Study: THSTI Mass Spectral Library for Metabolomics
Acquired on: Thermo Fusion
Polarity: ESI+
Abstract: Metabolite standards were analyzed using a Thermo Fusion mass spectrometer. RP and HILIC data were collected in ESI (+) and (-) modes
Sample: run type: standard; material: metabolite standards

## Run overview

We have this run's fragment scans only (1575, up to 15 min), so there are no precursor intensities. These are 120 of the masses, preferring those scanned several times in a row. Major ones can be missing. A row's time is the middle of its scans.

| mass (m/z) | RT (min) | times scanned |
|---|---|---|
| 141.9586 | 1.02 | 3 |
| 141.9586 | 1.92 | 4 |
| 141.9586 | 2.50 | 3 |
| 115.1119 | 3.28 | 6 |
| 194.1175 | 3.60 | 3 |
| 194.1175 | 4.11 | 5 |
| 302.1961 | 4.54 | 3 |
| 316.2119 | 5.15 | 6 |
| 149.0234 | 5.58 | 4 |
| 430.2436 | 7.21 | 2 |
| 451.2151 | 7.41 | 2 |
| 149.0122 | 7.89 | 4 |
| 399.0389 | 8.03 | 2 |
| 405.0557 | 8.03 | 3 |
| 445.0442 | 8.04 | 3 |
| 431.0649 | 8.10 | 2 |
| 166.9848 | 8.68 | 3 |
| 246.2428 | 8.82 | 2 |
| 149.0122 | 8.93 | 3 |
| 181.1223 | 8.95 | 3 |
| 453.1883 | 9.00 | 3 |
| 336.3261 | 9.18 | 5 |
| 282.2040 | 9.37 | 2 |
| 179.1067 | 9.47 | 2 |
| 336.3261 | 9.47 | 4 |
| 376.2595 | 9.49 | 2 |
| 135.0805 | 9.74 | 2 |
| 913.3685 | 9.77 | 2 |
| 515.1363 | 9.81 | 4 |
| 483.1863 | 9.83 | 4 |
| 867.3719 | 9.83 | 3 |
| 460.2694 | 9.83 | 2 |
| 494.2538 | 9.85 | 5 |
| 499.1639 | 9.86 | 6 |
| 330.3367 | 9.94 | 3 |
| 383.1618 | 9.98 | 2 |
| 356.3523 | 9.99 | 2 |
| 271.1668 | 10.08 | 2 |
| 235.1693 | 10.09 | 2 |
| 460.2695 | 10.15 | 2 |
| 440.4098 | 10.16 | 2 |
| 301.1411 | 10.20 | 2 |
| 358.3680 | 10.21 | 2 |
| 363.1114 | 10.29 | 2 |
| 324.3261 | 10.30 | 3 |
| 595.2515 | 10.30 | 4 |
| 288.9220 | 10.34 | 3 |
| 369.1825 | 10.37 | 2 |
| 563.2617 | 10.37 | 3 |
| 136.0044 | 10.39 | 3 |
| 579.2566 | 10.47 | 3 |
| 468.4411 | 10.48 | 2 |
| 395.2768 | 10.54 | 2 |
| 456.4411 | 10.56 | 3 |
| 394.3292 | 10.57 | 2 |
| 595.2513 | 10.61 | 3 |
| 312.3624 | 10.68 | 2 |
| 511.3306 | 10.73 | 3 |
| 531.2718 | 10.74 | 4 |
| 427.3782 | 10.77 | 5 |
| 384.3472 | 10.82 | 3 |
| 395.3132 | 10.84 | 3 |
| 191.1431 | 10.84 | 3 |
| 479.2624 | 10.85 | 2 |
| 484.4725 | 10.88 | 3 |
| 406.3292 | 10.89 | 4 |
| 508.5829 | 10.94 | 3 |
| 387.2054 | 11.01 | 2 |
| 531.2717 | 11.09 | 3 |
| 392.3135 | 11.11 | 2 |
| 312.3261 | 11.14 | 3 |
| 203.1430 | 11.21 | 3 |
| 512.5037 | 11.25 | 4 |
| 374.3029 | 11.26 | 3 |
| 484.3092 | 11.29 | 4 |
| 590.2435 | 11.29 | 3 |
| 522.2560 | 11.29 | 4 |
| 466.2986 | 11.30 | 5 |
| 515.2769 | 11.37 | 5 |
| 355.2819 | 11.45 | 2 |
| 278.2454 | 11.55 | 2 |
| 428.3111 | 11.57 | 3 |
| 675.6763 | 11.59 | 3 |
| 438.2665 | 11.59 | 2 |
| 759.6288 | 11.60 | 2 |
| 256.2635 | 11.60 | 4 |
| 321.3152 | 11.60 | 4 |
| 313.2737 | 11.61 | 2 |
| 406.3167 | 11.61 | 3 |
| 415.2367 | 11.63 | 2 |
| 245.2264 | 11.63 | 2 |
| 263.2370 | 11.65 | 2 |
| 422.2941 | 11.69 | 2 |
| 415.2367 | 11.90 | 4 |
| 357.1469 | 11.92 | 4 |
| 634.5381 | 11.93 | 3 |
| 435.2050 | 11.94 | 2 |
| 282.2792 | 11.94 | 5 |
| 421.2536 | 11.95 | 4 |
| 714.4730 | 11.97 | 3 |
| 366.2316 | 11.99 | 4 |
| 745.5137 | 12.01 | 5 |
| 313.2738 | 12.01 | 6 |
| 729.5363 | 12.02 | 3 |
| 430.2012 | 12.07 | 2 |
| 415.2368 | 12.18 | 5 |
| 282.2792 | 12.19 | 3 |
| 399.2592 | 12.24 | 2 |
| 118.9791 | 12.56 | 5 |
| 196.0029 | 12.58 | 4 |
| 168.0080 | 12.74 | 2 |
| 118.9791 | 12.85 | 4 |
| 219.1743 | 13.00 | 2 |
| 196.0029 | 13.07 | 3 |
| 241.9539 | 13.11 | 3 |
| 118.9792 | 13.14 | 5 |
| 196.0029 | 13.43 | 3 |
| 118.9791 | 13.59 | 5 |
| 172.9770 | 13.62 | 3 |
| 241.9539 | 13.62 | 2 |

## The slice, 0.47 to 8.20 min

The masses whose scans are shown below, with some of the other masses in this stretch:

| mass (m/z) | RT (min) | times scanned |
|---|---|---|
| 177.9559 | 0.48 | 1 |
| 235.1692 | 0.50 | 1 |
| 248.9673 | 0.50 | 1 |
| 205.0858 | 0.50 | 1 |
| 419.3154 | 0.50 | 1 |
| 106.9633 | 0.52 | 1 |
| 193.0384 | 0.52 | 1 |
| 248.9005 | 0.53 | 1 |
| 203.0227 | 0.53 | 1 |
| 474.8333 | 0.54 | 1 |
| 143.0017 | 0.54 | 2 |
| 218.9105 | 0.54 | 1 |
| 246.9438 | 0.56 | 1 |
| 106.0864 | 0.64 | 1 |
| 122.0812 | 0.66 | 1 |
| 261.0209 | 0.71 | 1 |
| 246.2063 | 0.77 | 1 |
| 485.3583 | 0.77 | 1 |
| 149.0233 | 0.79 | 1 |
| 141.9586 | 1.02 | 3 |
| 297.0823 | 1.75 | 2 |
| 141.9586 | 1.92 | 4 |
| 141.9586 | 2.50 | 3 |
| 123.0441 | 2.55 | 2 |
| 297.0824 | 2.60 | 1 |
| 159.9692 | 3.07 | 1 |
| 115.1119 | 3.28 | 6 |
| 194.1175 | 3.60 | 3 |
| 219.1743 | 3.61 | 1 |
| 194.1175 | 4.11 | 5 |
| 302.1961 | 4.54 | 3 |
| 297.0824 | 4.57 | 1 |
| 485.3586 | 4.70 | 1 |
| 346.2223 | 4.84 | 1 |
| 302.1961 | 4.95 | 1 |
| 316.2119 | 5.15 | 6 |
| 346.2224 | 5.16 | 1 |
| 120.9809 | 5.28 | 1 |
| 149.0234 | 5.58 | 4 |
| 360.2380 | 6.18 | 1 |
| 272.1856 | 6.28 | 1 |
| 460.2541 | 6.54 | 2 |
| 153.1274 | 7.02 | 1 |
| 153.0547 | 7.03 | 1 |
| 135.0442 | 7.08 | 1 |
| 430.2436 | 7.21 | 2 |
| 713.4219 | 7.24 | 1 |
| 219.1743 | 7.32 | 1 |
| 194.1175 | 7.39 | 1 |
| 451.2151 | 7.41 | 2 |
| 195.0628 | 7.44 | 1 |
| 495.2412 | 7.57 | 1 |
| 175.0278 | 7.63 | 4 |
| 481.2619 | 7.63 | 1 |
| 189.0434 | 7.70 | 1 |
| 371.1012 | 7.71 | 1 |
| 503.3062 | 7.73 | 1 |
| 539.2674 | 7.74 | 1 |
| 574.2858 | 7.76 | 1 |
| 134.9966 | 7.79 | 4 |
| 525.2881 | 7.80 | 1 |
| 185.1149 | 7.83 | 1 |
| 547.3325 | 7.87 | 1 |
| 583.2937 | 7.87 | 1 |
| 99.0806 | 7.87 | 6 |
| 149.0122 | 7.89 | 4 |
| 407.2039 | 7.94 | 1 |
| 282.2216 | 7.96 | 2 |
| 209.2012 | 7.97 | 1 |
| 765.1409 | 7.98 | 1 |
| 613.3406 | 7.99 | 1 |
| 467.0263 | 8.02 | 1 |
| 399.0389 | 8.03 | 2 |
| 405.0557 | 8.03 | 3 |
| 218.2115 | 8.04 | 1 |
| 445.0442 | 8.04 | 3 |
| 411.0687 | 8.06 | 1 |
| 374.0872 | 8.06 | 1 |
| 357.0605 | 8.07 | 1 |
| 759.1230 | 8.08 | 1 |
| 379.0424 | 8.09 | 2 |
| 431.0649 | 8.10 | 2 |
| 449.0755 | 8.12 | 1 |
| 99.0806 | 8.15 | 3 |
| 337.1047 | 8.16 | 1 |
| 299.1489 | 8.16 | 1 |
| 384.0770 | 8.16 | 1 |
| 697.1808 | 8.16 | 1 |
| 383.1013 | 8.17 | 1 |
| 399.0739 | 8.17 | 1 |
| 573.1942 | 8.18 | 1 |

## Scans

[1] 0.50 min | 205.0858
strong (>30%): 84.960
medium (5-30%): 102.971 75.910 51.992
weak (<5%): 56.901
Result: Ion formula probably C12H13O3+. Some main peaks are unassigned, so the spectrum may be mixed.

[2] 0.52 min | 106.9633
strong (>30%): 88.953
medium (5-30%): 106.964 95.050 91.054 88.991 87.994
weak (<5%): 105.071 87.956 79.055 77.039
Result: Precursor loses H2O to 88.953. Formula: undetermined. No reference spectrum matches.

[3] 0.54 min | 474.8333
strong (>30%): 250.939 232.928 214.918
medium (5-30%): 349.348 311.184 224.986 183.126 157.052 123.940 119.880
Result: Likely inorganic or metal-containing ion. (p = 0.80)

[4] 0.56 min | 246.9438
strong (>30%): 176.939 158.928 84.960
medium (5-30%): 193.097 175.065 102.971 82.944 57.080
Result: Likely inorganic or metal-containing ion. (p = 0.80)

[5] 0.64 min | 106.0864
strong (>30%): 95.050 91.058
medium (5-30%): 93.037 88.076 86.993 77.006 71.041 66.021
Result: Ion formula probably C4H12NO2+. Some main peaks are unassigned, so the spectrum may be mixed.

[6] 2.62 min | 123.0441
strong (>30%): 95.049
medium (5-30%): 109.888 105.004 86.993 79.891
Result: C7H7O2+; most likely C7H6O2 as [M+H]+. No structure assigned. (p = 0.92).
Fragment ions: 95.049 C6H7O+ loss of CO
Structure candidates for C7H6O2 [M+H]+, most likely first: 4-hydroxybenzaldehyde, O=Cc1ccc(O)cc1, p=30%; something else, p=70%

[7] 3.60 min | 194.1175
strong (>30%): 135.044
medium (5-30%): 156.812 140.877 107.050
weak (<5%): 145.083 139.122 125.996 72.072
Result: Composition C11H16NO2+; not identified further. (p = 0.99).
Fragment ions: 107.050 C7H7O+ loss of C4H9NO; 135.044 C8H7O2+ loss of C3H9N

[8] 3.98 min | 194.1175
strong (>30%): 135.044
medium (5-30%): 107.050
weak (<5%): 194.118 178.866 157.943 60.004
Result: Composition C11H16NO2+; not identified further. (p = 0.99).
Fragment ions: 107.050 C7H7O+ loss of C4H9NO; 135.044 C8H7O2+ loss of C3H9N; 194.118 C11H16NO2+ precursor

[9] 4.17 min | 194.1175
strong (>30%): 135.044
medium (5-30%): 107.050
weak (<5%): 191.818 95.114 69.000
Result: Composition C11H16NO2+; not identified further. (p = 0.99).
Fragment ions: 107.050 C7H7O+ loss of C4H9NO; 135.044 C8H7O2+ loss of C3H9N

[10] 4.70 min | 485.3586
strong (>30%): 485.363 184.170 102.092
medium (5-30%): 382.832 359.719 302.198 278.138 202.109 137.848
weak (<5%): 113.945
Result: Tentatively CC1(C)CC(OC(=O)CCC(=O)OC2CC(C)(C)N(CCO)C(C)(C)C2)CC(C)(C)N1CCO or a related isomer (C26H48N2O6, [M+H]+). (p = 0.52).
Fragment ions: 102.092 C5H12NO+; 184.170 C11H22NO+; 202.109 C9H16NO4+; 485.363 C26H49N2O6+ precursor
Structure candidates for C26H48N2O6 [M+H]+, most likely first: CC1(C)CC(OC(=O)CCC(=O)OC2CC(C)(C)N(CCO)C(C)(C)C2)CC(C)(C)N1CCO, p=29%; CCON1C(C)(C)CC(OC(=O)CCC(=O)OC2CC(C)(C)N(OCC)C(C)(C)C2)CC1(C)C, p=5%; something else, p=66%

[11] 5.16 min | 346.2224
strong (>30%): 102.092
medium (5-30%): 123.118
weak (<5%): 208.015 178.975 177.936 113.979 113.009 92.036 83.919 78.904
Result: Ion formula probably C17H32NO6+. (p = 0.88).
Fragment ions: 102.092 C5H12NO+; 123.118 C9H15+

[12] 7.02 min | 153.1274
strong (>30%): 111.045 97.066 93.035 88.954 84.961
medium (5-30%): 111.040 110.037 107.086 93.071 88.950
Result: Ion formula probably C10H17O+. Some main peaks are unassigned, so the spectrum may be mixed.

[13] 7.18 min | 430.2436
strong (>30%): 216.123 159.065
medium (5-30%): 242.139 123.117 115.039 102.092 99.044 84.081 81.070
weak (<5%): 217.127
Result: Composition C21H36NO8+; not identified further. (p = 0.99). Likely class: Carboxylic acids and derivatives.
Fragment ions: 81.070 C6H9+; 84.081 C5H10N+; 99.044 C5H7O2+; 102.092 C5H12NO+; 115.039 C5H7O3+; 123.117 C9H15+; 159.065 C7H11O4+; 216.123 C10H18NO4+; 242.139 C12H20NO4+ loss of C9H16O4

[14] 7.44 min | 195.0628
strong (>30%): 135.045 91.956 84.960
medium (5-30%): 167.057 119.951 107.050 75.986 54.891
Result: By mass alone: 167.057 C6H7N4O2+. Formula: undetermined. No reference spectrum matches.

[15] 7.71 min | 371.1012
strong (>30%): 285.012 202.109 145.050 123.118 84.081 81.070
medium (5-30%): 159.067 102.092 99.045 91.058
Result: By mass alone: 159.067 C8H7N4+, 84.081 C5H10N+, 81.070 C6H9+. Commonly read as 84.081 (lysine or pipecolate immonium), though other structures fit. Formula: undetermined. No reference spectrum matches.

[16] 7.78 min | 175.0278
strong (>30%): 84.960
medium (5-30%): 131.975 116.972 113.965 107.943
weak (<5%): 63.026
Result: Likely inorganic or metal-containing ion. (p = 0.80)

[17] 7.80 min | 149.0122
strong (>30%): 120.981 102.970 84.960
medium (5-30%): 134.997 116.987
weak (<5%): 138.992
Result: Likely inorganic or metal-containing ion. (p = 0.80)

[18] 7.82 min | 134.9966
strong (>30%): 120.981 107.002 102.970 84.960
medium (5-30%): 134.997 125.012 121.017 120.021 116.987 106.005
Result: Probably not a sample metabolite as such: calcium adduct ion, CaC2H7O4+. (p = 0.91)

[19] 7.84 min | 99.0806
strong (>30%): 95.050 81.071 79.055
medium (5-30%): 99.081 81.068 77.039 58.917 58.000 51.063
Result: C6H11O+; most likely C6H10O as [M+H]+. No structure assigned.

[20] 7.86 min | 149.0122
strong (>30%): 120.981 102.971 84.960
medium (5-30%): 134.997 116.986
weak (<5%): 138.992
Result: Likely inorganic or metal-containing ion. (p = 0.80)

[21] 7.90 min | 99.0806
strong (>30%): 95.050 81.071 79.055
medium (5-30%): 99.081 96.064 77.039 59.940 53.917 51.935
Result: C6H11O+; most likely C6H10O as [M+H]+. No structure assigned.

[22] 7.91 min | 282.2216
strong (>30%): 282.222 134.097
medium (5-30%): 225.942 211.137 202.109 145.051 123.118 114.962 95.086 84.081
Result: C20H28N+; most likely C20H27N as [M+H]+. No structure assigned. A better scan would help confirm this. (p = 0.82).
Fragment ions: 84.081 C5H10N+ loss of C15H18; 95.086 C7H11+ loss of C13H17N; 123.118 C9H15+ loss of C11H13N; 134.097 C9H12N+ loss of C11H16; 211.137 C15H17N+•; 282.222 C20H28N+ precursor
Structure candidates for C20H27N [M+H]+, most likely first: DBDPA, CC(C)(C)c1ccc(Nc2ccc(C(C)(C)C)cc2)cc1, p=16%; something else, p=84%

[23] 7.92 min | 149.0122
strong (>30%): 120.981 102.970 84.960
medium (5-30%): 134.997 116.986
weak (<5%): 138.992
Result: Likely inorganic or metal-containing ion. (p = 0.80)

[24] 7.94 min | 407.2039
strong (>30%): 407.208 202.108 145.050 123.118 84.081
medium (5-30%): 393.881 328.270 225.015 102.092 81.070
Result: By mass alone: 145.050 C6H9O4+, 102.092 C5H12NO+, 81.070 C6H9+. Formula: undetermined. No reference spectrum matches.

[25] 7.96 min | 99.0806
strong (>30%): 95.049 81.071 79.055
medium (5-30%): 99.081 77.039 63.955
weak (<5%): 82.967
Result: C6H11O+; most likely C6H10O as [M+H]+. No structure assigned.

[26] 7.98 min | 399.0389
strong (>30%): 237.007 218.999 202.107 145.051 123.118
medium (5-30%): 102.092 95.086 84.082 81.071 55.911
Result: By mass alone: 145.051 C7H5N4+, 102.092 C5H12NO+, 95.086 C7H11+. Formula: undetermined. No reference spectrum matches.

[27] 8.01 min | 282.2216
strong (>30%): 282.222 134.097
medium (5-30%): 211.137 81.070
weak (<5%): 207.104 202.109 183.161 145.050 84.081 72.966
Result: C20H28N+; most likely C20H27N as [M+H]+. No structure assigned. (p = 0.88).
Fragment ions: 81.070 C6H9+; 84.081 C5H10N+ loss of C15H18; 134.097 C9H12N+ loss of C11H16; 282.222 C20H28N+ precursor
Structure candidates for C20H27N [M+H]+, most likely first: DBDPA, CC(C)(C)c1ccc(Nc2ccc(C(C)(C)C)cc2)cc1, p=20%; something else, p=80%

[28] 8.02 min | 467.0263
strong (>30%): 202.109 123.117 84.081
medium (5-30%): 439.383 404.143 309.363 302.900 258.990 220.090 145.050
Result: By mass alone: 145.050 C6H9O4+, 123.117 C9H15+, 84.081 C5H10N+. Commonly read as 84.081 (lysine or pipecolate immonium), though other structures fit. Formula: undetermined. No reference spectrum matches.

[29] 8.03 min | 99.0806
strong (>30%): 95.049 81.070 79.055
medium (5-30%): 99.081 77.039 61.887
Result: C6H11O+; most likely C6H10O as [M+H]+. No structure assigned.

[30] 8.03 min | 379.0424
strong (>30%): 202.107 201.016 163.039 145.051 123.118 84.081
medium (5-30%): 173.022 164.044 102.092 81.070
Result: By mass alone: 84.081 C5H10N+, 81.070 C6H9+. Commonly read as 84.081 (lysine or pipecolate immonium), though other structures fit. Ranked ion formulas (unconfirmed): C10H18N2NaO8P2+ 0.48. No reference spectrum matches.

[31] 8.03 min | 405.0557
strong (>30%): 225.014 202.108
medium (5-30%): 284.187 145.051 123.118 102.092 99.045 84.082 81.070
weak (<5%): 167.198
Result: By mass alone: 145.051 C7H5N4+, 81.070 C6H9+. Formula: undetermined. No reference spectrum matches.

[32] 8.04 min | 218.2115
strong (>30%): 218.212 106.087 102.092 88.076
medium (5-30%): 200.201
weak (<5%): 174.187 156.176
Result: Composition C12H28NO2+; not identified further. (p = 1.00).
Fragment ions: 156.176 C10H22N+ loss of C2H6O2; 200.201 C12H26NO+ loss of H2O; 218.212 C12H28NO2+ precursor

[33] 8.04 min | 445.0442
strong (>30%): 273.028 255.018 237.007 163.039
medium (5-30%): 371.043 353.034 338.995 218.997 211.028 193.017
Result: Precursor loses C2H2O3 to 371.043. Formula: undetermined. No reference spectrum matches.

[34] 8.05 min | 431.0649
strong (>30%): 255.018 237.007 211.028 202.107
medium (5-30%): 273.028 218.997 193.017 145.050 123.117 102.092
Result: By mass alone: 145.050 C6H9O4+, 123.117 C9H15+. Formula: undetermined. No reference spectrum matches.

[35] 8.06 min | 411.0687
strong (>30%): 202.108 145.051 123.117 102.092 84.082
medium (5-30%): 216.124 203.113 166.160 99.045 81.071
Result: By mass alone: 166.160 C11H20N+, 145.051 C7H5N4+, 123.117 C9H15+. Formula: undetermined. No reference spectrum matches.

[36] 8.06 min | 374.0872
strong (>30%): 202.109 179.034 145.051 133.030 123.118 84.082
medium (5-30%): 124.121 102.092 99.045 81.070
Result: Composition C18H16NO8+; not identified further. This ion alone may not settle the call. (p = 0.93).
Fragment ions: 81.070 C6H9+; 99.045 C5H7O2+; 133.030 C8H5O2+; 145.051 C6H9O4+; 179.034 C9H7O4+ loss of C9H9NO4

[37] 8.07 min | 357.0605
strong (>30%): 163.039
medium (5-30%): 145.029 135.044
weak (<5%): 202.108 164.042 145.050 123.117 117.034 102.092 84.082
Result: C18H13O8+; most likely C18H12O8 as [M+H]+. No structure assigned. (p = 0.95).
Fragment ions: 117.034 C8H5O+; 135.044 C8H7O2+; 145.029 C9H5O2+; 163.039 C9H7O3+ loss of C9H6O5
Structure candidates for C18H12O8 [M+H]+, most likely first: O=C(C=Cc1ccc(O)c(O)c1)Oc1coc2cc(O)cc(O)c2c1=O (in silico), p=14%; something else, p=86%

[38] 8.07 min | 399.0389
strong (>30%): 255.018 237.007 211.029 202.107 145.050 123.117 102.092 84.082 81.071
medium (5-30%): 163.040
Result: By mass alone: 145.050 C6H9O4+, 123.117 C9H15+. Formula: undetermined. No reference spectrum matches.

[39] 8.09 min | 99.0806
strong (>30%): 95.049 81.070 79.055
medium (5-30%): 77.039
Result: C6H11O+; most likely C6H10O as [M+H]+. No structure assigned.

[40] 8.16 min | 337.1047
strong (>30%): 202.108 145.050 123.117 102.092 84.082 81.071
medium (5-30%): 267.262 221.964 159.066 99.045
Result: By mass alone: 145.050 C6H9O4+, 123.117 C9H15+, 99.045 C5H7O2+. Formula: undetermined. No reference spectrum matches.

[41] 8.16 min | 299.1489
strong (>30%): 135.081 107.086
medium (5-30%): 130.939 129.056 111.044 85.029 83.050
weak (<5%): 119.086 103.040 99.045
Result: C15H23O6+; most likely C15H22O6 as [M+H]+. No structure assigned. (p = 0.94).
Fragment ions: 83.050 C5H7O+; 85.029 C4H5O2+; 107.086 C8H11+ loss of C7H12O6; 111.044 C6H7O2+ loss of C9H16O4; 129.056 C6H9O3+ loss of C9H14O3; 135.081 C9H11O+ loss of C6H12O5
Structure candidates for C15H22O6 [M+H]+, most likely first: Cc1ccc(C2OCC(O)C(C(O)C(O)CO)O2)cc1C, p=13%; Cc1ccc(C2OC(CO)C(O)C(C(O)CO)O2)cc1C, p=8%; Cc1ccc(C2OCC(O)C(C(O)C(O)CO)O2)c(C)c1, p=6%; something else, p=73%

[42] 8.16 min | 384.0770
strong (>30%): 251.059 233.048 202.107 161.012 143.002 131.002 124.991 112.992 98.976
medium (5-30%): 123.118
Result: Formula: undetermined. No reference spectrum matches.

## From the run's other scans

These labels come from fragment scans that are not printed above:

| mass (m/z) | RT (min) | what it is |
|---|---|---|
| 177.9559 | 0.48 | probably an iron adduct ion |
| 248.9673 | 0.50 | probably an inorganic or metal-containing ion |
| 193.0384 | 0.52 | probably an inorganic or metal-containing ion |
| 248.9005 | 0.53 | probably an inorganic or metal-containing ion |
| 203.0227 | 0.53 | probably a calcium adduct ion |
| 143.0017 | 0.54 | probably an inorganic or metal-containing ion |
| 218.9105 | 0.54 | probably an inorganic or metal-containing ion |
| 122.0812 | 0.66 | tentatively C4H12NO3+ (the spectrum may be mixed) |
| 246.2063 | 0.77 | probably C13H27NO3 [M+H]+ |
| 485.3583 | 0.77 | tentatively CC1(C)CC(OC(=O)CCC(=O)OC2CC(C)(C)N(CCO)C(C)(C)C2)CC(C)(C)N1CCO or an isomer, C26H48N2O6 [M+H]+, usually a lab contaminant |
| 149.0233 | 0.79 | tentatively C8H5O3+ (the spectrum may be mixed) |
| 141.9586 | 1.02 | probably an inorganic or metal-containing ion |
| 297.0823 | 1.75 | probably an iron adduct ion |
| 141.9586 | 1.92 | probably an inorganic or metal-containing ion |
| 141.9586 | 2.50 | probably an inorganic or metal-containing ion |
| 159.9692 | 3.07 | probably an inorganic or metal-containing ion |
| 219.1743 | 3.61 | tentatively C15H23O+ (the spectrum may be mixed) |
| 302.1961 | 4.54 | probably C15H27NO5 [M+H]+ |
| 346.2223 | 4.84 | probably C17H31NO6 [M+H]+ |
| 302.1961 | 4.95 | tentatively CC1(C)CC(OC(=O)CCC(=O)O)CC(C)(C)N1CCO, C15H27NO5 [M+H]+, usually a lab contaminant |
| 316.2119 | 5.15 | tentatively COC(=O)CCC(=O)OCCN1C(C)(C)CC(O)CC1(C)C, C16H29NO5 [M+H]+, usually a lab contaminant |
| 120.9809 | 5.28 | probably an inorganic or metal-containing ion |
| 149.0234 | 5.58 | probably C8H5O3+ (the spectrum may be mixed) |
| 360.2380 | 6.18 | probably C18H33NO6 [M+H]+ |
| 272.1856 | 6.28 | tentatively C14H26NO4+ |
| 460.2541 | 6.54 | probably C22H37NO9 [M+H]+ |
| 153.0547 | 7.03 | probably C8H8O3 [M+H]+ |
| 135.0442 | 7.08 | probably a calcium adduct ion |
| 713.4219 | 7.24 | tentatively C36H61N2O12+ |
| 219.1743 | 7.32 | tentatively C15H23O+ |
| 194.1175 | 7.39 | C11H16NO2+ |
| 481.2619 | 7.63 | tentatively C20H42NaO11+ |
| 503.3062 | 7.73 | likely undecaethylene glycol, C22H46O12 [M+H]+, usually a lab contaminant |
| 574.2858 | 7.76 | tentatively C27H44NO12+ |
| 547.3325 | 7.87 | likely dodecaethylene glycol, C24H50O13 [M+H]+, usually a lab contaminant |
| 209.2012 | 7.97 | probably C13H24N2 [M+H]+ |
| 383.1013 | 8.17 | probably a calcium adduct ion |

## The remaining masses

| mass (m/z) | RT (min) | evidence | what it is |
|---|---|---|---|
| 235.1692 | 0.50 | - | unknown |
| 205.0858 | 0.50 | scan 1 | tentatively C12H13O3+ (the spectrum may be mixed) |
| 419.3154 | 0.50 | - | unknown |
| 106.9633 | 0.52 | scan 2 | unknown |
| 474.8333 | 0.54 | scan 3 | probably an inorganic or metal-containing ion |
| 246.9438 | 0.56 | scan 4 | probably an inorganic or metal-containing ion |
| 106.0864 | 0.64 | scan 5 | tentatively C4H12NO2+ (the spectrum may be mixed) |
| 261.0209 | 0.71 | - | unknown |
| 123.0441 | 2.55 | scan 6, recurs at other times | probably C7H6O2 [M+H]+ (perhaps background, or a peak's tail) |
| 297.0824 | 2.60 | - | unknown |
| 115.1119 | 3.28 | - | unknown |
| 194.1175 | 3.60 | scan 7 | C11H16NO2+ |
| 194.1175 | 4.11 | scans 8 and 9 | C11H16NO2+ |
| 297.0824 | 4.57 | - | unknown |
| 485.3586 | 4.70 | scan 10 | tentatively CC1(C)CC(OC(=O)CCC(=O)OC2CC(C)(C)N(CCO)C(C)(C)C2)CC(C)(C)N1CCO or an isomer, C26H48N2O6 [M+H]+, usually a lab contaminant |
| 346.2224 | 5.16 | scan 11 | tentatively C17H32NO6+ |
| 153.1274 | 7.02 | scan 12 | tentatively C10H17O+ (the spectrum may be mixed) |
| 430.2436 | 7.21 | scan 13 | C21H36NO8+ |
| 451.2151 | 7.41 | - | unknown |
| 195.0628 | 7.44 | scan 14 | unknown |
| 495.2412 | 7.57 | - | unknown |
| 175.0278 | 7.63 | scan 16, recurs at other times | probably an inorganic or metal-containing ion (perhaps background, or a peak's tail) |
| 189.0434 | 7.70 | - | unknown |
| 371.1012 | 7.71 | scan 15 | unknown |
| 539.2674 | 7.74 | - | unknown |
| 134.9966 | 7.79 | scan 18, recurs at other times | probably a calcium adduct ion (perhaps background, or a peak's tail) |
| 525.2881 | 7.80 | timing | probably [M+Na]+ of the molecule that gives 503.3062 (likely undecaethylene glycol), usually a lab contaminant |
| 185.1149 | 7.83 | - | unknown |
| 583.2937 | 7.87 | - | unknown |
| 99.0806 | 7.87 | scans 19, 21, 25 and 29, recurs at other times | probably C6H10O [M+H]+ (perhaps background, or a peak's tail) |
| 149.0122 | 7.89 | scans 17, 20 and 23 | probably an inorganic or metal-containing ion |
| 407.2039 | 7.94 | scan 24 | unknown |
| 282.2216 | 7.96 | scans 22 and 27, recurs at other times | probably C20H27N [M+H]+ (perhaps background, or a peak's tail) |
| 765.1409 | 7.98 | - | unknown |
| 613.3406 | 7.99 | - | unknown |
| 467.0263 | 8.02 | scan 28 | unknown |
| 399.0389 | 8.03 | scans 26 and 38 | unknown |
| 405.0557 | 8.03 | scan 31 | unknown |
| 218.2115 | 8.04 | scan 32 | C12H28NO2+ |
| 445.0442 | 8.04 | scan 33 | unknown |
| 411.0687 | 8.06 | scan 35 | unknown |
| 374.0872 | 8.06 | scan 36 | probably C18H16NO8+ |
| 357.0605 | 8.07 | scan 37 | probably C18H12O8 [M+H]+ |
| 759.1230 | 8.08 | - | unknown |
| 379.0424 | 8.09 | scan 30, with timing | probably [M+Na]+ of the molecule that gives 357.0605 (C18H12O8) |
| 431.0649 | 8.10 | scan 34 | unknown |
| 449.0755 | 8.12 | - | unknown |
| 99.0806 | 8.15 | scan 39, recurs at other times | probably C6H10O [M+H]+ (perhaps background, or a peak's tail) |
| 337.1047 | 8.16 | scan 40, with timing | probably [M+K]+ of the molecule that gives 299.1489 (C15H22O6) |
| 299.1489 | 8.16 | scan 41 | probably C15H22O6 [M+H]+ |
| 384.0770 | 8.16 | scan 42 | unknown |
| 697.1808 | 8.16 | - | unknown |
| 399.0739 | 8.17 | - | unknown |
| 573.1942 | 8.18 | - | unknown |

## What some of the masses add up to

- At 7.73 min, 2 masses probably come from one molecule, likely undecaethylene glycol (C22H46O12), usually a lab contaminant: 503.3062 [M+H]+ and 525.2881 [M+Na]+.
- At 8.07 min, 2 masses probably come from one molecule, C18H12O8: 357.0605 [M+H]+ and 379.0424 [M+Na]+.
- At 8.16 min, 2 masses probably come from one molecule, C15H22O6: 299.1489 [M+H]+ and 337.1047 [M+K]+.